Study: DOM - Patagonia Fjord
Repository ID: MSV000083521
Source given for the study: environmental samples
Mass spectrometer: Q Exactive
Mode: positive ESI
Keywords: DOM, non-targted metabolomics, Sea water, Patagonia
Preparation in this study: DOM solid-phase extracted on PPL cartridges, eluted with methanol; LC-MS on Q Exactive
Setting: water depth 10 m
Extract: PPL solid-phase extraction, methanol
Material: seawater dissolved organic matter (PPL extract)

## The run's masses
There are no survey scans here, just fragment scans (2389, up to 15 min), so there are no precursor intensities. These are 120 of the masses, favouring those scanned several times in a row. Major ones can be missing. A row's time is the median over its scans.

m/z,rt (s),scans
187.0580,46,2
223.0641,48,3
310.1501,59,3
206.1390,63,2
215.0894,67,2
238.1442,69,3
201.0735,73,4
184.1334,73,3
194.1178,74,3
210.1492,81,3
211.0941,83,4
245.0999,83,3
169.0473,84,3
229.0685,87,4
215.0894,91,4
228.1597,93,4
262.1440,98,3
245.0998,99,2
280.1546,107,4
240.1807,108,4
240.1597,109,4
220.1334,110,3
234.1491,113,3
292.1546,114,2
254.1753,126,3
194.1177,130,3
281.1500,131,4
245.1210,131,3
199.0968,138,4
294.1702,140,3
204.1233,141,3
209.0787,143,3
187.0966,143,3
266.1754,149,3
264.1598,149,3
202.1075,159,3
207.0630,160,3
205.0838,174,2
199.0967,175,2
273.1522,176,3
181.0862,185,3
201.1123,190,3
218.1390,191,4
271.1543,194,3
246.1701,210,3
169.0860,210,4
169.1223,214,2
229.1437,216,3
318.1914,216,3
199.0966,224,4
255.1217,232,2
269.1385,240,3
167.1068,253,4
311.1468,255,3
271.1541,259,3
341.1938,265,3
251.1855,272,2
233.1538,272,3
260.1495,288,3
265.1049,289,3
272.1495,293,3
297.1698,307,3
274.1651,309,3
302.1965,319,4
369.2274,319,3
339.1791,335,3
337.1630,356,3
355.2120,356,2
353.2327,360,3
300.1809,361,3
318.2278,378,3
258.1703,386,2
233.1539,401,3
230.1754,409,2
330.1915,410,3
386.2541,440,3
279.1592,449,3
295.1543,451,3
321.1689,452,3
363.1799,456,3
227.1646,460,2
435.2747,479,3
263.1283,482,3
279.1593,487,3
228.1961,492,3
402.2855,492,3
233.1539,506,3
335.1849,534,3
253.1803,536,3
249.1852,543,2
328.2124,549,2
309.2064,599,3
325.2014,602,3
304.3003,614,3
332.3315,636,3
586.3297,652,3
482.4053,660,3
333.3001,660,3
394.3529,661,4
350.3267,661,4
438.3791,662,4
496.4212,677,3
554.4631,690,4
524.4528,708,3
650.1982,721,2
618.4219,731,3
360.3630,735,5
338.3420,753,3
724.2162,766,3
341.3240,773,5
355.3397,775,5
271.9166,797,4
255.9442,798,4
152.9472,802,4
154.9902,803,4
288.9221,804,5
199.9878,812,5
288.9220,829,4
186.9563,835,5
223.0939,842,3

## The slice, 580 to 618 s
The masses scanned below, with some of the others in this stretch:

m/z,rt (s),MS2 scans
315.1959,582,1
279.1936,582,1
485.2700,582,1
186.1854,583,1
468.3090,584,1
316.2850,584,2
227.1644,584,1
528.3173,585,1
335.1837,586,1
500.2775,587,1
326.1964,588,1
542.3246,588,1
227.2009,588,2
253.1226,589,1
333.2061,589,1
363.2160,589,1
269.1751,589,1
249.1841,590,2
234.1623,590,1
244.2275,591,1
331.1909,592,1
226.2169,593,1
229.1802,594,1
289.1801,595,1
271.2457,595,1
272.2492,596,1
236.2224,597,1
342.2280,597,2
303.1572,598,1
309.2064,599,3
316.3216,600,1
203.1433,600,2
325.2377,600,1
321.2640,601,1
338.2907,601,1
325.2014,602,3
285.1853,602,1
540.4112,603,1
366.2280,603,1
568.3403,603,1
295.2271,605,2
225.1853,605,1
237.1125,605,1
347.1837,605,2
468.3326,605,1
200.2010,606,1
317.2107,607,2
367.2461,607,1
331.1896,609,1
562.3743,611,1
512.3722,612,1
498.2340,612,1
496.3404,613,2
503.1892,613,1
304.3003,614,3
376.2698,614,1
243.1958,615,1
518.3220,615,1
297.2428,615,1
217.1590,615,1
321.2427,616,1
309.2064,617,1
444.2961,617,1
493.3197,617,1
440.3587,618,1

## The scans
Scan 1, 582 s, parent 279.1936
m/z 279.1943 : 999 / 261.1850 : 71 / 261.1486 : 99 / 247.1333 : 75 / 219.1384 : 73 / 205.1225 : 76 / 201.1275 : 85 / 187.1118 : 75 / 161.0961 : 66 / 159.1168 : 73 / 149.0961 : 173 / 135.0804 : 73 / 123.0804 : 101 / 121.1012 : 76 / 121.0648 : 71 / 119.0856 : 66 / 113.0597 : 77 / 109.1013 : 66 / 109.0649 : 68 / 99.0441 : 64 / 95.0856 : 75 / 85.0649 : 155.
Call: Low-mass fragments fit 159.1168 C12H15+, 121.0648 C8H9O+, 119.0856 C9H11+, 113.0597 C6H9O2+, 109.1013 C8H13+, 109.0649 C7H9O+, 99.0441 C5H7O2+, 95.0856 C7H11+, 85.0649 C5H9O+.

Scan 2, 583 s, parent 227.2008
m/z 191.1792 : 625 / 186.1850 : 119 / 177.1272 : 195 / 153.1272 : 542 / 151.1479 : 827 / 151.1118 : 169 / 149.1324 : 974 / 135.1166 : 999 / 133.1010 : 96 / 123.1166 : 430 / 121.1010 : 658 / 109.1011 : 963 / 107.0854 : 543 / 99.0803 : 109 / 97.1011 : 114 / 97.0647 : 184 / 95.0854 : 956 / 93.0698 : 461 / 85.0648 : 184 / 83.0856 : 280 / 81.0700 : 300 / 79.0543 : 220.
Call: Likely formula C14H26O2 ([M+H]+, ion C14H27O2+). Confidence 0.96.
Annotated peaks: 79.0543 C6H7+ | 81.0700 C6H9+ | 83.0856 C6H11+ | 85.0648 C5H9O+ | 93.0698 C7H9+ | 95.0854 C7H11+ | 97.0647 C6H9O+ | 97.1011 C7H13+ | 99.0803 C6H11O+ | 107.0854 C8H11+ | 109.1011 C8H13+ | 123.1166 C9H15+ | 149.1324 C11H17+ | 151.1479 C11H19+ | 153.1272 C10H17O+ | 191.1792 C14H23+

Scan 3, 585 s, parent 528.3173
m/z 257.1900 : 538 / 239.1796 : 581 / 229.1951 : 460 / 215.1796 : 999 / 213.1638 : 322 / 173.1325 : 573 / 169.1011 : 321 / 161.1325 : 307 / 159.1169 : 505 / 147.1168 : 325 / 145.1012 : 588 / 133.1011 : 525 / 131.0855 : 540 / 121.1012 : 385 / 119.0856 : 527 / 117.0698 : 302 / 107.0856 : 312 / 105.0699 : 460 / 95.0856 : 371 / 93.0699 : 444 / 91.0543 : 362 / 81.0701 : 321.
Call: Tentative composition C27H46NO9+. Confidence 0.60.
Annotated peaks: 81.0701 C6H9+ | 91.0543 C7H7+ | 93.0699 C7H9+ | 95.0856 C7H11+ | 105.0699 C8H9+ | 107.0856 C8H11+ | 117.0698 C9H9+ | 119.0856 C9H11+ | 131.0855 C10H11+ | 145.1012 C11H13+ | 147.1168 C11H15+ | 159.1169 C12H15+ | 161.1325 C12H17+ | 169.1011 C13H13+ | 173.1325 C13H17+ | 213.1638 C16H21+ | 215.1796 C16H23+ | 229.1951 C17H25+ | 239.1796 C18H23+ | 257.1900 C18H25O+

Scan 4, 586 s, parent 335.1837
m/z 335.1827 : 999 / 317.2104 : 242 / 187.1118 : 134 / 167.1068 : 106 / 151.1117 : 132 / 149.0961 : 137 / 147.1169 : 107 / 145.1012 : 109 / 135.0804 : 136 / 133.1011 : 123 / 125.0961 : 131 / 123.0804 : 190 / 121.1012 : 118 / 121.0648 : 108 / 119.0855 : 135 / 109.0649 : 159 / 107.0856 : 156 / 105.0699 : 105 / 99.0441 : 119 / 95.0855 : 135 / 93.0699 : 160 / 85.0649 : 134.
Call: Likely formula C17H28O5 ([M+Na]+, ion C17H28NaO5+). Confidence 0.78.
Annotated peaks: 85.0649 C5H9O+ | 93.0699 C7H9+ | 95.0855 C7H11+ | 99.0441 C5H7O2+ | 105.0699 C8H9+ | 107.0856 C8H11+ | 109.0649 C7H9O+ | 119.0855 C9H11+ | 121.0648 C8H9O+ | 145.1012 C11H13+ | 147.1169 C11H15+ | 151.1117 C10H15O+ | 167.1068 C10H15O2+ | 335.1827 precursor

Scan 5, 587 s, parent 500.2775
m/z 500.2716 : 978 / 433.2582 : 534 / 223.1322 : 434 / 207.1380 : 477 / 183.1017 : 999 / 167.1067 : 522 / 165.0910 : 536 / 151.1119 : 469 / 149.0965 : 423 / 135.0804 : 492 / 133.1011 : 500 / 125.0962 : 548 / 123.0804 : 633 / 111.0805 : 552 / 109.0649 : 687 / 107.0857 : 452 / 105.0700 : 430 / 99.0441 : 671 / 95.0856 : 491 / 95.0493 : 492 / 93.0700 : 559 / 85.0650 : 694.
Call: Ranked ion formulas (unconfirmed): C25H43NO7P+, score 0.59. Top candidate: [M+H]+ of C25H42NO7P. Under C25H43NO7P+: fragment formulas: 223.1322 C13H19O3+, 207.1380 C13H19O2+, 183.1017 C10H15O3+, 167.1067 C10H15O2+, 165.0910 C10H13O2+, 151.1119 C10H15O+, 111.0805 C7H11O+, 109.0649 C7H9O+, 107.0857 C8H11+, 105.0700 C8H9+, 99.0441 C5H7O2+, 95.0856 C7H11+, 95.0493 C6H7O+, 93.0700 C7H9+, 85.0650 C5H9O+.

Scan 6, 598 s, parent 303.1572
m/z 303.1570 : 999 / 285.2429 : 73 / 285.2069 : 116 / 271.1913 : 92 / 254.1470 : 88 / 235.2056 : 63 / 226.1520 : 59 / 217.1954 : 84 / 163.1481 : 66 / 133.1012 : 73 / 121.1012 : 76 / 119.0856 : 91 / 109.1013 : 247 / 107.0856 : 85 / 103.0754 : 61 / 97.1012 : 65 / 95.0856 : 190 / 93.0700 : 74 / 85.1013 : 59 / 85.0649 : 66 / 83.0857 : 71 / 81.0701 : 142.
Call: Tentative composition C16H24NaO4+. Confidence 0.78.
Annotated peaks: 81.0701 C6H9+ | 83.0857 C6H11+ | 85.0649 C5H9O+ | 85.1013 C6H13+ | 93.0700 C7H9+ | 95.0856 C7H11+ | 97.1012 C7H13+ | 103.0754 C5H11O2+ | 107.0856 C8H11+ | 109.1013 C8H13+ | 119.0856 C9H11+ | 163.1481 C12H19+ | 303.1570 precursor

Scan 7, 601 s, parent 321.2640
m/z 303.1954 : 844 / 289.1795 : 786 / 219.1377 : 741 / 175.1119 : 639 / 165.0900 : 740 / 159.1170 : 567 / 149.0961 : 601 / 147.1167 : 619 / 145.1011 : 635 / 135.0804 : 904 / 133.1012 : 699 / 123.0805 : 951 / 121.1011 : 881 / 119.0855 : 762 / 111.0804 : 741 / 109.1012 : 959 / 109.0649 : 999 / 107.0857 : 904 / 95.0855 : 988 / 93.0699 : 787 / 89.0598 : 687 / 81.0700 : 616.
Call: Tentative composition C17H37O5+. This ion alone may not settle the call. Confidence 0.73.
Annotated peaks: 81.0700 C6H9+ | 93.0699 C7H9+ | 95.0855 C7H11+ | 107.0857 C8H11+ | 109.0649 C7H9O+ | 109.1012 C8H13+ | 111.0804 C7H11O+ | 119.0855 C9H11+ | 145.1011 C11H13+ | 147.1167 C11H15+ | 159.1170 C12H15+

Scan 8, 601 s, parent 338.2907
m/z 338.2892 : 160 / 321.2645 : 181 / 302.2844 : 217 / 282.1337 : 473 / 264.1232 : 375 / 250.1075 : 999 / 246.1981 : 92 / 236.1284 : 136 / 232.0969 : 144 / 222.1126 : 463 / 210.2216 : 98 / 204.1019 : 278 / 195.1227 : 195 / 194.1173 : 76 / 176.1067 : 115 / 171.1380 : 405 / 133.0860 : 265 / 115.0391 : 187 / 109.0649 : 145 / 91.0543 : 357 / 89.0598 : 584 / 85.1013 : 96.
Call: The ion is C17H40NO5+. A better scan would help confirm this. Much of the strong signal is not assigned to this ion.

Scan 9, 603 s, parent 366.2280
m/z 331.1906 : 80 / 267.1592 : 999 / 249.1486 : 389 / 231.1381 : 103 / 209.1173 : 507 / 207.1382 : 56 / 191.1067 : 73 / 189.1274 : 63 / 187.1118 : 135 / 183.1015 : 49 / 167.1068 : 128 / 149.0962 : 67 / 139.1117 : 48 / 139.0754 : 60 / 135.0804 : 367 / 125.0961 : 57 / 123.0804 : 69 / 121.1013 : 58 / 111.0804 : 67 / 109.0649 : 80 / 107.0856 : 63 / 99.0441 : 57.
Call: The ion is C20H32NO5+. Confidence 1.00.
Annotated peaks: 99.0441 C5H7O2+ | 107.0856 C8H11+ | 109.0649 C7H9O+ | 111.0804 C7H11O+ | 139.0754 C8H11O2+ | 139.1117 C9H15O+ | 167.1068 C10H15O2+ | 183.1015 C10H15O3+ | 187.1118 C13H15O+ | 189.1274 C13H17O+ | 191.1067 C12H15O2+ | 207.1382 C13H19O2+ | 209.1173 C12H17O3+ | 231.1381 C15H19O2+ | 249.1486 C15H21O3+ | 267.1592 C15H23O4+ | 331.1906 C20H27O4+

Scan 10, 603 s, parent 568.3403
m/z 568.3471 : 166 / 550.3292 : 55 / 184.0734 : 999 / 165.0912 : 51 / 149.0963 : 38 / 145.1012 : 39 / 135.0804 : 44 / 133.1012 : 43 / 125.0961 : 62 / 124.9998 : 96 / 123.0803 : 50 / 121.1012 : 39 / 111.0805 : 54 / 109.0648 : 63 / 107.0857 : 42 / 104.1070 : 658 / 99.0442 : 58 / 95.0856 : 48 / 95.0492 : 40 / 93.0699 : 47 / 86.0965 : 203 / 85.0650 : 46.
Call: Lipid: LPC 22:6 (C30H50NO7P, [M+H]+).
Annotated peaks: 85.0650 C5H9O+ | 86.0965 C5H12N+ | 93.0699 C7H9+ | 95.0492 C6H7O+ | 95.0856 C7H11+ | 99.0442 C5H7O2+ | 104.1070 C5H14NO+ | 107.0857 C8H11+ | 109.0648 C7H9O+ | 111.0805 C7H11O+ | 124.9998 C2H6O4P+ | 165.0912 C10H13O2+ | 184.0734 C5H15NO4P+ | 550.3292 C30H49NO6P+

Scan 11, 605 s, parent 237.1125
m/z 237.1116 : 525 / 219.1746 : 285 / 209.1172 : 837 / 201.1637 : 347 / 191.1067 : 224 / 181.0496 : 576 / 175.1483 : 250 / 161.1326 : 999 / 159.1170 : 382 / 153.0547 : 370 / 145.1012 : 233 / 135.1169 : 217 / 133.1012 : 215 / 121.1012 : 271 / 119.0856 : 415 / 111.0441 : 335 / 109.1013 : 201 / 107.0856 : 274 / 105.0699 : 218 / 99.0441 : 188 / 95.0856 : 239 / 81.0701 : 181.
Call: The ion is C13H17O4+. Confidence 0.98.
Annotated peaks: 81.0701 C6H9+ | 95.0856 C7H11+ | 99.0441 C5H7O2+ | 105.0699 C8H9+ | 107.0856 C8H11+ | 109.1013 C8H13+ | 111.0441 C6H7O2+ | 119.0856 C9H11+ | 135.1169 C10H15+ | 145.1012 C11H13+ | 153.0547 C8H9O3+ | 159.1170 C12H15+ | 181.0496 C9H9O4+ | 191.1067 C12H15O2+ | 209.1172 C12H17O3+ | 237.1116 precursor

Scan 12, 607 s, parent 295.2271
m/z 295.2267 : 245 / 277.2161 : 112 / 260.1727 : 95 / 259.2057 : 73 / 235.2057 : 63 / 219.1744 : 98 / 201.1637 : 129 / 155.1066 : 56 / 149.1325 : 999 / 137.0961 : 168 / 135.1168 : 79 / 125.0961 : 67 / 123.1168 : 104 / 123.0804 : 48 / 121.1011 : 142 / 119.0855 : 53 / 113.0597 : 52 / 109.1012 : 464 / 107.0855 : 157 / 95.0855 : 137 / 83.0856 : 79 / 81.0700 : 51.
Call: The ion is C18H31O3+. Confidence 1.00.
Annotated peaks: 81.0700 C6H9+ | 83.0856 C6H11+ | 95.0855 C7H11+ | 107.0855 C8H11+ | 109.1012 C8H13+ | 113.0597 C6H9O2+ | 119.0855 C9H11+ | 123.1168 C9H15+ | 135.1168 C10H15+ | 137.0961 C9H13O+ | 149.1325 C11H17+ | 155.1066 C9H15O2+ | 201.1637 C15H21+ | 219.1744 C15H23O+ | 235.2057 C16H27O+ | 259.2057 C18H27O+ | 277.2161 C18H29O2+ | 295.2267 precursor

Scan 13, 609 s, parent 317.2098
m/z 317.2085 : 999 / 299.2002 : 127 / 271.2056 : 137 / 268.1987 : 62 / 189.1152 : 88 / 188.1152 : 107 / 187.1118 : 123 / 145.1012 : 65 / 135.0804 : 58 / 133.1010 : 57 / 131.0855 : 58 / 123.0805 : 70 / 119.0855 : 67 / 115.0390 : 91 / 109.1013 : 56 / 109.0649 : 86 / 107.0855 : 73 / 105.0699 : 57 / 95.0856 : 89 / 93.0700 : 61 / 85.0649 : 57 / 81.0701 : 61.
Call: Likely formula C18H30O3 ([M+Na]+, ion C18H30NaO3+). This ion alone may not settle the call. Confidence 0.78.
Annotated peaks: 81.0701 C6H9+ | 85.0649 C5H9O+ | 93.0700 C7H9+ | 95.0856 C7H11+ | 105.0699 C8H9+ | 107.0855 C8H11+ | 109.0649 C7H9O+ | 109.1013 C8H13+ | 115.0390 C5H7O3+ | 119.0855 C9H11+ | 131.0855 C10H11+ | 145.1012 C11H13+ | 317.2085 precursor

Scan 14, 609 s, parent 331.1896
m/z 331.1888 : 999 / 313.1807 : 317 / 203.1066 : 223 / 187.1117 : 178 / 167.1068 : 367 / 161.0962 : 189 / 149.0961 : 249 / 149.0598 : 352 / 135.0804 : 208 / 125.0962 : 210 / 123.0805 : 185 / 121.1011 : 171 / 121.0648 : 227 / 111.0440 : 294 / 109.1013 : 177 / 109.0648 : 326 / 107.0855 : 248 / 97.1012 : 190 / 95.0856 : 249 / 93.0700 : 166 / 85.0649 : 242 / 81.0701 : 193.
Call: The ion is C20H27O4+. A better scan would help confirm this. Confidence 0.95.
Annotated peaks: 81.0701 C6H9+ | 85.0649 C5H9O+ | 93.0700 C7H9+ | 95.0856 C7H11+ | 97.1012 C7H13+ | 107.0855 C8H11+ | 109.0648 C7H9O+ | 109.1013 C8H13+ | 111.0440 C6H7O2+ | 121.0648 C8H9O+ | 149.0598 C9H9O2+ | 161.0962 C11H13O+ | 167.1068 C10H15O2+ | 187.1117 C13H15O+ | 203.1066 C13H15O2+ | 313.1807 C20H25O3+ | 331.1888 precursor

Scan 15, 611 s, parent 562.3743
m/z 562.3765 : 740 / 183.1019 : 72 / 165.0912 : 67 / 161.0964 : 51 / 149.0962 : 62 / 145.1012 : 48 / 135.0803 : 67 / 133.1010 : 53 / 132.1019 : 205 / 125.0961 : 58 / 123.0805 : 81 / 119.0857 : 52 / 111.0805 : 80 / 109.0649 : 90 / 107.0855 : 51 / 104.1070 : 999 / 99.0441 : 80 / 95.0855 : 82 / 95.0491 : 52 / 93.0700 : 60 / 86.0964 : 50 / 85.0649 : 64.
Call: Tentative composition C32H52NO7+. A better scan would help confirm this. Confidence 0.79.
Annotated peaks: 85.0649 C5H9O+ | 86.0964 C5H12N+ | 93.0700 C7H9+ | 95.0491 C6H7O+ | 95.0855 C7H11+ | 99.0441 C5H7O2+ | 104.1070 C5H14NO+ | 107.0855 C8H11+ | 109.0649 C7H9O+ | 111.0805 C7H11O+ | 119.0857 C9H11+ | 132.1019 C6H14NO2+ | 145.1012 C11H13+ | 161.0964 C11H13O+ | 165.0912 C10H13O2+ | 183.1019 C10H15O3+ | 562.3765 precursor

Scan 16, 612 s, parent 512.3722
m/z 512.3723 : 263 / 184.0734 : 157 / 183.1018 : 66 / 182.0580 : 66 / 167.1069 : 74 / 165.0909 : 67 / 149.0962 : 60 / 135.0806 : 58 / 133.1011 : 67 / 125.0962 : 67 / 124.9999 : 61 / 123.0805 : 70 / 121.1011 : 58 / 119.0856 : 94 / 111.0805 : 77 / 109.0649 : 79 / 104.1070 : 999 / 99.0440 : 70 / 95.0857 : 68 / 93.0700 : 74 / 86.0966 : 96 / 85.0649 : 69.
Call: Likely formula C25H54NO7P ([M+H]+, ion C25H55NO7P+). Confidence 0.87.
Ranked candidates for C25H54NO7P [M+H]+: 0.23 1-O-(2-methoxyhexadecyl)-glycerol-3-phosphocholine, CCCCCCCCCCCCCCC(COCC(O)COP(=O)([O-])OCC[N+](C)(C)C)OC | 0.77 not listed
Annotated peaks: 85.0649 C5H9O+ | 86.0966 C5H12N+ | 93.0700 C7H9+ | 95.0857 C7H11+ | 99.0440 C5H7O2+ | 104.1070 C5H14NO+ | 109.0649 C7H9O+ | 111.0805 C7H11O+ | 119.0856 C9H11+ | 124.9999 C2H6O4P+ | 165.0909 C10H13O2+ | 167.1069 C10H15O2+ | 182.0580 C5H13NO4P+ | 183.1018 C10H15O3+ | 184.0734 C5H15NO4P+ | 512.3723 precursor

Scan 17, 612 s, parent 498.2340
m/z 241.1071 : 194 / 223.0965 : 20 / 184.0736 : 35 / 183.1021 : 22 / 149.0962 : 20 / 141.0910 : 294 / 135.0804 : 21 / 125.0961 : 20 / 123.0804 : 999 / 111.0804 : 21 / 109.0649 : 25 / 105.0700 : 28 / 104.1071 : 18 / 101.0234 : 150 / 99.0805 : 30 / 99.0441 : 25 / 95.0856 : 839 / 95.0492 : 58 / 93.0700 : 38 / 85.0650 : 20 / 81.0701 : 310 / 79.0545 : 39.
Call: Tentative composition C24H36NO10+. Confidence 0.61.
Annotated peaks: 81.0701 C6H9+ | 95.0492 C6H7O+ | 95.0856 C7H11+ | 101.0234 C4H5O3+ | 141.0910 C8H13O2+ | 241.1071 C12H17O5+

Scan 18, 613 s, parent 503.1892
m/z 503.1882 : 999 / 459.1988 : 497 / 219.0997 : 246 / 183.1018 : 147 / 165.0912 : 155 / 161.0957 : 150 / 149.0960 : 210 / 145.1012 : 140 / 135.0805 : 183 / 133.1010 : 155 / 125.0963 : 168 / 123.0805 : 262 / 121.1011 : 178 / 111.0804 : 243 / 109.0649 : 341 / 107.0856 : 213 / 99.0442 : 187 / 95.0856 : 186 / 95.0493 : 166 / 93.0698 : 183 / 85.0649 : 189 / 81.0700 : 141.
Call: Tentative composition C24H32NaO10+. Confidence 0.69.
Annotated peaks: 81.0700 C6H9+ | 85.0649 C5H9O+ | 93.0698 C7H9+ | 95.0493 C6H7O+ | 95.0856 C7H11+ | 99.0442 C5H7O2+ | 107.0856 C8H11+ | 109.0649 C7H9O+ | 111.0804 C7H11O+ | 145.1012 C11H13+ | 161.0957 C11H13O+ | 165.0912 C10H13O2+ | 183.1018 C10H15O3+ | 219.0997 C11H16NaO3+ | 459.1988 C23H32NaO8+ | 503.1882 precursor

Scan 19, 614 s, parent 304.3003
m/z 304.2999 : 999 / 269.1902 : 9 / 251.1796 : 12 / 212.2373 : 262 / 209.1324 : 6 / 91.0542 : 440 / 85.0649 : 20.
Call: The ion is C21H38N+. Confidence 1.00.
Annotated peaks: 91.0542 C7H7+ | 212.2373 C14H30N+ | 304.2999 precursor

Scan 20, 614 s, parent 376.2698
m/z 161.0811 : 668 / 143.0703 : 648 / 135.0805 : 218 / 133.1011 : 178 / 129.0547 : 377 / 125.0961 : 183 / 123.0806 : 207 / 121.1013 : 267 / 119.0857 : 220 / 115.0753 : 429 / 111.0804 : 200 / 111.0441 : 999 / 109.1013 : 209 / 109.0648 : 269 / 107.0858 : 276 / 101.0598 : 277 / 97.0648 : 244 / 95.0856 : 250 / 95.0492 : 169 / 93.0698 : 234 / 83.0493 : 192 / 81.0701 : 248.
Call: Likely formula C19H34O6 ([M+NH4]+, ion C19H38NO6+). Confidence 0.91.
Annotated peaks: 81.0701 C6H9+ | 83.0493 C5H7O+ | 93.0698 C7H9+ | 95.0492 C6H7O+ | 95.0856 C7H11+ | 97.0648 C6H9O+ | 101.0598 C5H9O2+ | 107.0858 C8H11+ | 109.0648 C7H9O+ | 109.1013 C8H13+ | 111.0441 C6H7O2+ | 111.0804 C7H11O+ | 115.0753 C6H11O2+ | 119.0857 C9H11+ | 129.0547 C6H9O3+ | 143.0703 C7H11O3+ | 161.0811 C7H13O4+

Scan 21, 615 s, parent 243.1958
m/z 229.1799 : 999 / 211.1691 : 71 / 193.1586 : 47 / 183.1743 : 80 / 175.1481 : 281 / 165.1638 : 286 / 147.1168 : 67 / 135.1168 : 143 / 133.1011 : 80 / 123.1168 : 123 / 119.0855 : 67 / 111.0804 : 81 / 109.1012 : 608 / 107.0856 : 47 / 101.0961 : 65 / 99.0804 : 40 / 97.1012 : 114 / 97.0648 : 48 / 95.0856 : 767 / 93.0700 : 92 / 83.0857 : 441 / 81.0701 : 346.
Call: Likely formula C14H26O3 ([M+H]+, ion C14H27O3+). Confidence 0.98.
Ranked candidates for C14H26O3 [M+H]+: 0.14 methyl 11-oxotridecanoate, CCC(=O)CCCCCCCCCC(=O)OC | 0.86 not listed
Annotated peaks: 81.0701 C6H9+ | 83.0857 C6H11+ | 93.0700 C7H9+ | 95.0856 C7H11+ | 97.0648 C6H9O+ | 97.1012 C7H13+ | 99.0804 C6H11O+ | 101.0961 C6H13O+ | 107.0856 C8H11+ | 109.1012 C8H13+ | 111.0804 C7H11O+ | 119.0855 C9H11+ | 123.1168 C9H15+ | 147.1168 C11H15+ | 165.1638 C12H21+ | 175.1481 C13H19+ | 183.1743 C12H23O+ | 193.1586 C13H21O+ | 211.1691 C13H23O2+ | 229.1799 C13H25O3+

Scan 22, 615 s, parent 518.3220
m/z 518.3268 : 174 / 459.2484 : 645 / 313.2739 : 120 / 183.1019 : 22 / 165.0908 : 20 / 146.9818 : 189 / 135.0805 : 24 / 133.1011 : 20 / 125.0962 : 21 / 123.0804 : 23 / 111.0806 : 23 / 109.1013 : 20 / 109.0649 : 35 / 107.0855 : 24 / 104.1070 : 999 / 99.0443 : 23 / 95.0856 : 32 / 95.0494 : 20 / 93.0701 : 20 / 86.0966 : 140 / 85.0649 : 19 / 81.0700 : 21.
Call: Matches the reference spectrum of LPC 16:0: C24H50NO7P, ion [M+Na]+. Branching and the place of the chain on the backbone are not determined.
Annotated peaks: 81.0700 C6H9+ | 86.0966 C5H12N+ | 95.0856 C7H11+ | 104.1070 C5H14NO+ | 109.1013 C8H13+ | 146.9818 C2H5NaO4P+ | 313.2739 C19H37O3+ | 459.2484 C21H41NaO7P+ | 518.3268 precursor

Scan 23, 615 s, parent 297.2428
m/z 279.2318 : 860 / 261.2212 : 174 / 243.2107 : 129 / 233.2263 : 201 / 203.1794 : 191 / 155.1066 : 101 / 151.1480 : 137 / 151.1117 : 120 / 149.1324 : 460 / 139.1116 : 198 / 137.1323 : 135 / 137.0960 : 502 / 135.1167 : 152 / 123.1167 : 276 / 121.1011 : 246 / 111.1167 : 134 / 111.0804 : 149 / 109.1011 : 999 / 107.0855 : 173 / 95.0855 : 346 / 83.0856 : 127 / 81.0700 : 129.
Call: The ion is C18H33O3+. Confidence 1.00.
Annotated peaks: 81.0700 C6H9+ | 83.0856 C6H11+ | 95.0855 C7H11+ | 107.0855 C8H11+ | 109.1011 C8H13+ | 111.0804 C7H11O+ | 111.1167 C8H15+ | 123.1167 C9H15+ | 135.1167 C10H15+ | 137.0960 C9H13O+ | 137.1323 C10H17+ | 139.1116 C9H15O+ | 149.1324 C11H17+ | 151.1117 C10H15O+ | 151.1480 C11H19+ | 155.1066 C9H15O2+ | 203.1794 C15H23+ | 233.2263 C17H29+ | 243.2107 C18H27+ | 261.2212 C18H29O+ | 279.2318 C18H31O2+

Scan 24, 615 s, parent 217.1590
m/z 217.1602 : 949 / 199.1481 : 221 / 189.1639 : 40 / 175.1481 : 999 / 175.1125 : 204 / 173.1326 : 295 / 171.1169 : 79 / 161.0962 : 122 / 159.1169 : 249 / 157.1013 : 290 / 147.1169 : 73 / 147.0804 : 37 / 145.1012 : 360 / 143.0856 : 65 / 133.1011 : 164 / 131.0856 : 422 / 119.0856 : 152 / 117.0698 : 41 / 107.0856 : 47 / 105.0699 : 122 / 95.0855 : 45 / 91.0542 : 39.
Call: The ion is C15H21O+. Confidence 1.00.
Annotated peaks: 95.0855 C7H11+ | 105.0699 C8H9+ | 107.0856 C8H11+ | 117.0698 C9H9+ | 119.0856 C9H11+ | 131.0856 C10H11+ | 143.0856 C11H11+ | 145.1012 C11H13+ | 147.1169 C11H15+ | 157.1013 C12H13+ | 159.1169 C12H15+ | 161.0962 C11H13O+ | 171.1169 C13H15+ | 173.1326 C13H17+ | 175.1125 C12H15O+ | 175.1481 C13H19+ | 199.1481 C15H19+ | 217.1602 precursor

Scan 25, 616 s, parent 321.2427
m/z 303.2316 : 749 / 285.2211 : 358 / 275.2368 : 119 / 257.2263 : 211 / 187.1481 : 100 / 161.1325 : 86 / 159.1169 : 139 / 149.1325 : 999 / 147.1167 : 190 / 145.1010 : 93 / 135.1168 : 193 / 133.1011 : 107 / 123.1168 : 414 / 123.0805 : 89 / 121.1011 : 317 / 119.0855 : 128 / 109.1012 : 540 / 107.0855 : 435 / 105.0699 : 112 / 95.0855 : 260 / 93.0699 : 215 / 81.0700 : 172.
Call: Likely formula C20H32O3 ([M+H]+, ion C20H33O3+). Confidence 0.84. Likely class: Prenol lipids.
Annotated peaks: 81.0700 C6H9+ | 93.0699 C7H9+ | 95.0855 C7H11+ | 105.0699 C8H9+ | 107.0855 C8H11+ | 109.1012 C8H13+ | 119.0855 C9H11+ | 123.1168 C9H15+ | 135.1168 C10H15+ | 145.1010 C11H13+ | 147.1167 C11H15+ | 149.1325 C11H17+ | 159.1169 C12H15+ | 161.1325 C12H17+ | 187.1481 C14H19+ | 257.2263 C19H29+ | 275.2368 C19H31O+ | 285.2211 C20H29O+ | 303.2316 C20H31O2+

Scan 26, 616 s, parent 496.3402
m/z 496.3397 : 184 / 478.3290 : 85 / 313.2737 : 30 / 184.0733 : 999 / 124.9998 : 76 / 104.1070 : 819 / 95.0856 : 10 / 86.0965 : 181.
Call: Comes out with scan 22, and together they fit one molecule, C24H50NO7P, as [M+Na]+ there and [M+H]+ here. [M+H]+ of LPC 16:0, C24H50NO7P (rule-based lipid annotation).
Annotated peaks: 86.0965 C5H12N+ | 104.1070 C5H14NO+ | 124.9998 C2H6O4P+ | 184.0733 C5H15NO4P+ | 478.3290 C24H49NO6P+ | 496.3397 precursor

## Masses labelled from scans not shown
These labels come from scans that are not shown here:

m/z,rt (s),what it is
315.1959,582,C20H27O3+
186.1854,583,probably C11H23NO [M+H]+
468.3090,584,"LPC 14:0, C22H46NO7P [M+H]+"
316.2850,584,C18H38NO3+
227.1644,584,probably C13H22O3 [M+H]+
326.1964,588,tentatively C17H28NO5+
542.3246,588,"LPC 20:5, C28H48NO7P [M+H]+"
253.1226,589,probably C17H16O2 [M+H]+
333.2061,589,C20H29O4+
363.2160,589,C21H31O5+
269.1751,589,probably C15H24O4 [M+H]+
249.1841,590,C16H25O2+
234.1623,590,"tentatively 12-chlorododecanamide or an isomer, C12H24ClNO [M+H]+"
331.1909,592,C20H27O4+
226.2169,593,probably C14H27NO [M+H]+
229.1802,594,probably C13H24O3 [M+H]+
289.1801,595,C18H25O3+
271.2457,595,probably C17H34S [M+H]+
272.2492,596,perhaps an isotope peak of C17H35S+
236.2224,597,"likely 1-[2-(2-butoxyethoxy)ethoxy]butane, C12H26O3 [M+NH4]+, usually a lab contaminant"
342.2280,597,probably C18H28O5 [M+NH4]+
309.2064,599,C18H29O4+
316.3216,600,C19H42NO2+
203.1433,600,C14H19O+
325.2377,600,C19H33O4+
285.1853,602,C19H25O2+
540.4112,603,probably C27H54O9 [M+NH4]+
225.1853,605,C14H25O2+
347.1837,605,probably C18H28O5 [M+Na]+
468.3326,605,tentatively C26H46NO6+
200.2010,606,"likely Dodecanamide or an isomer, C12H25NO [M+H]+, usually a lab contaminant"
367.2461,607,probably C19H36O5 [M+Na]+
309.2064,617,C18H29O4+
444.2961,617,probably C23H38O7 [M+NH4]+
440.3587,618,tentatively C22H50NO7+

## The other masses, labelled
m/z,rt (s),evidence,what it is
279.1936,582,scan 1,unknown
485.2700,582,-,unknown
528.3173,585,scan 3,tentatively C27H46NO9+
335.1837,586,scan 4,probably C17H28O5 [M+Na]+
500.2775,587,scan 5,unknown
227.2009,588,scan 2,probably C14H26O2 [M+H]+
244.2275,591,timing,probably [M+NH4]+ of the molecule that gives 227.2009 (C14H26O2)
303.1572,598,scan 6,tentatively C16H24NaO4+
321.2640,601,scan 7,tentatively C17H37O5+
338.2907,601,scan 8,probably C17H40NO5+ (the spectrum may be mixed)
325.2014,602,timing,probably [M+H]+ of the molecule that gives 342.2280 (C18H28O5)
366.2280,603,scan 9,C20H32NO5+
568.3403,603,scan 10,"LPC 22:6, C30H50NO7P [M+H]+"
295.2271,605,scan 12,C18H31O3+
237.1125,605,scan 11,C13H17O4+
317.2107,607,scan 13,probably C18H30O3 [M+Na]+
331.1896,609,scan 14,probably C20H27O4+
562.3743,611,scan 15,tentatively C32H52NO7+
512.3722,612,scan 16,probably C25H54NO7P [M+H]+
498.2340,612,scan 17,tentatively C24H36NO10+
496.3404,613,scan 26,"LPC 16:0, C24H50NO7P [M+H]+"
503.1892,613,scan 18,tentatively C24H32NaO10+
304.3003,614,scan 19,C21H38N+
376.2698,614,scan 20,probably C19H34O6 [M+NH4]+
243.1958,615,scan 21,probably C14H26O3 [M+H]+
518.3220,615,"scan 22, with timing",probably [M+Na]+ of the molecule that gives 496.3404 (LPC 16:0)
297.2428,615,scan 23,C18H33O3+
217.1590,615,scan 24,C15H21O+
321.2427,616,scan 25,probably C20H32O3 [M+H]+
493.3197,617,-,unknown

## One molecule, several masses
- At 588 s, 2 masses probably come from one molecule, C14H26O2: 227.2009 [M+H]+ and 244.2275 [M+NH4]+.
- At 597 s, 2 masses probably come from one molecule, C18H28O5: 342.2280 [M+NH4]+ and 325.2014 [M+H]+.
- At 613 s, 2 masses probably come from one molecule, LPC 16:0 (C24H50NO7P): 496.3404 [M+H]+ and 518.3220 [M+Na]+.